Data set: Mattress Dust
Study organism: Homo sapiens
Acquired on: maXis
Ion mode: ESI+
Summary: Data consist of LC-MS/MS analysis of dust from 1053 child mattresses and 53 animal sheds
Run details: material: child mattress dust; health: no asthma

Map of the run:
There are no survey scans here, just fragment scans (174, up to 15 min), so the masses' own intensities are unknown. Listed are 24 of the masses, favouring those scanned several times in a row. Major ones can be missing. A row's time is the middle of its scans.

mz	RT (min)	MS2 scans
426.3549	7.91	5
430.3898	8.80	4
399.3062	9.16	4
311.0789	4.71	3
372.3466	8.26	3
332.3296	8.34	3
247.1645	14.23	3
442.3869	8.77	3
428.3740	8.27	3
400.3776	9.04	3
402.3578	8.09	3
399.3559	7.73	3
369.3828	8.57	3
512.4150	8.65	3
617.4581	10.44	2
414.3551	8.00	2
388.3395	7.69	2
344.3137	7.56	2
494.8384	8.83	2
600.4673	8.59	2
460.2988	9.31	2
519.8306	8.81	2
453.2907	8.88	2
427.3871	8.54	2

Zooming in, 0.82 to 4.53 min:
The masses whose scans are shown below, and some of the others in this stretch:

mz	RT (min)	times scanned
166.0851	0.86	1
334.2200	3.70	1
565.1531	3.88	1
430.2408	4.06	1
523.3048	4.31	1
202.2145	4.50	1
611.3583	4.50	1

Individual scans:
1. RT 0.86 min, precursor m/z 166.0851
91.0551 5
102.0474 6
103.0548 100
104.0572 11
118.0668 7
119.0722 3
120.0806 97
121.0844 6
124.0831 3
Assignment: Tentatively Phenylalanine, NC(Cc1ccccc1)C(=O)O (C9H11NO2, [M+H]+). Confidence 0.67.
Fragment ions: 120.0806: C8H10N+ loss of CH2O2 | 118.0668: C8H8N+ loss of CH4O2 | 103.0548: C8H7+ loss of CH5NO2 | 91.0551: C7H7+ loss of C2H5NO2
Chance of each structure for C9H11NO2 [M+H]+: 0.67 Phenylalanine, NC(Cc1ccccc1)C(=O)O | 0.33 not listed

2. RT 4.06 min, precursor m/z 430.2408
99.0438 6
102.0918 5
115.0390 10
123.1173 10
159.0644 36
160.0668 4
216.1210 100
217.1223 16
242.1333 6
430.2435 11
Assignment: [M+H]+ of C21H35NO8, probably COC(=O)CCC(=O)OCCN1C(C)(C)CC(OC(=O)CCC(=O)OC)CC1(C)C. Confidence 0.78. Likely class: Carboxylic acids and derivatives.
Fragment ions: 430.2435: C21H36NO8+ (precursor) | 216.1210: C10H18NO4+ | 159.0644: C7H11O4+ from *CCOC(=O)CCC(=O)OC | 123.1173: C9H15+ | 115.0390: C5H7O3+ from *C(=O)CCC(=O)OC | 102.0918: C5H12NO+ | 99.0438: C5H7O2+
Chance of each structure for C21H35NO8 [M+H]+: 0.78 COC(=O)CCC(=O)OCCN1C(C)(C)CC(OC(=O)CCC(=O)OC)CC1(C)C | 0.22 not listed

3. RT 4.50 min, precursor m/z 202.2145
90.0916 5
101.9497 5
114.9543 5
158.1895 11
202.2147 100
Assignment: C12H28NO+; most likely C12H27NO as [M+H]+. No structure assigned. A better scan would help confirm this. Confidence 0.71.
Fragment ions: 202.2147: C12H28NO+ (precursor) | 158.1895: C10H24N+ loss of C2H4O | 90.0916: C4H12NO+

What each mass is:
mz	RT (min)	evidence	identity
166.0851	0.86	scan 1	tentatively Phenylalanine, C9H11NO2 [M+H]+
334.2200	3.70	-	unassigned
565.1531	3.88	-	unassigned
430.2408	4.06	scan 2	likely COC(=O)CCC(=O)OCCN1C(C)(C)CC(OC(=O)CCC(=O)OC)CC1(C)C, C21H35NO8 [M+H]+, usually a lab contaminant
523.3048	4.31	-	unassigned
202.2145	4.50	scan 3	probably C12H27NO [M+H]+
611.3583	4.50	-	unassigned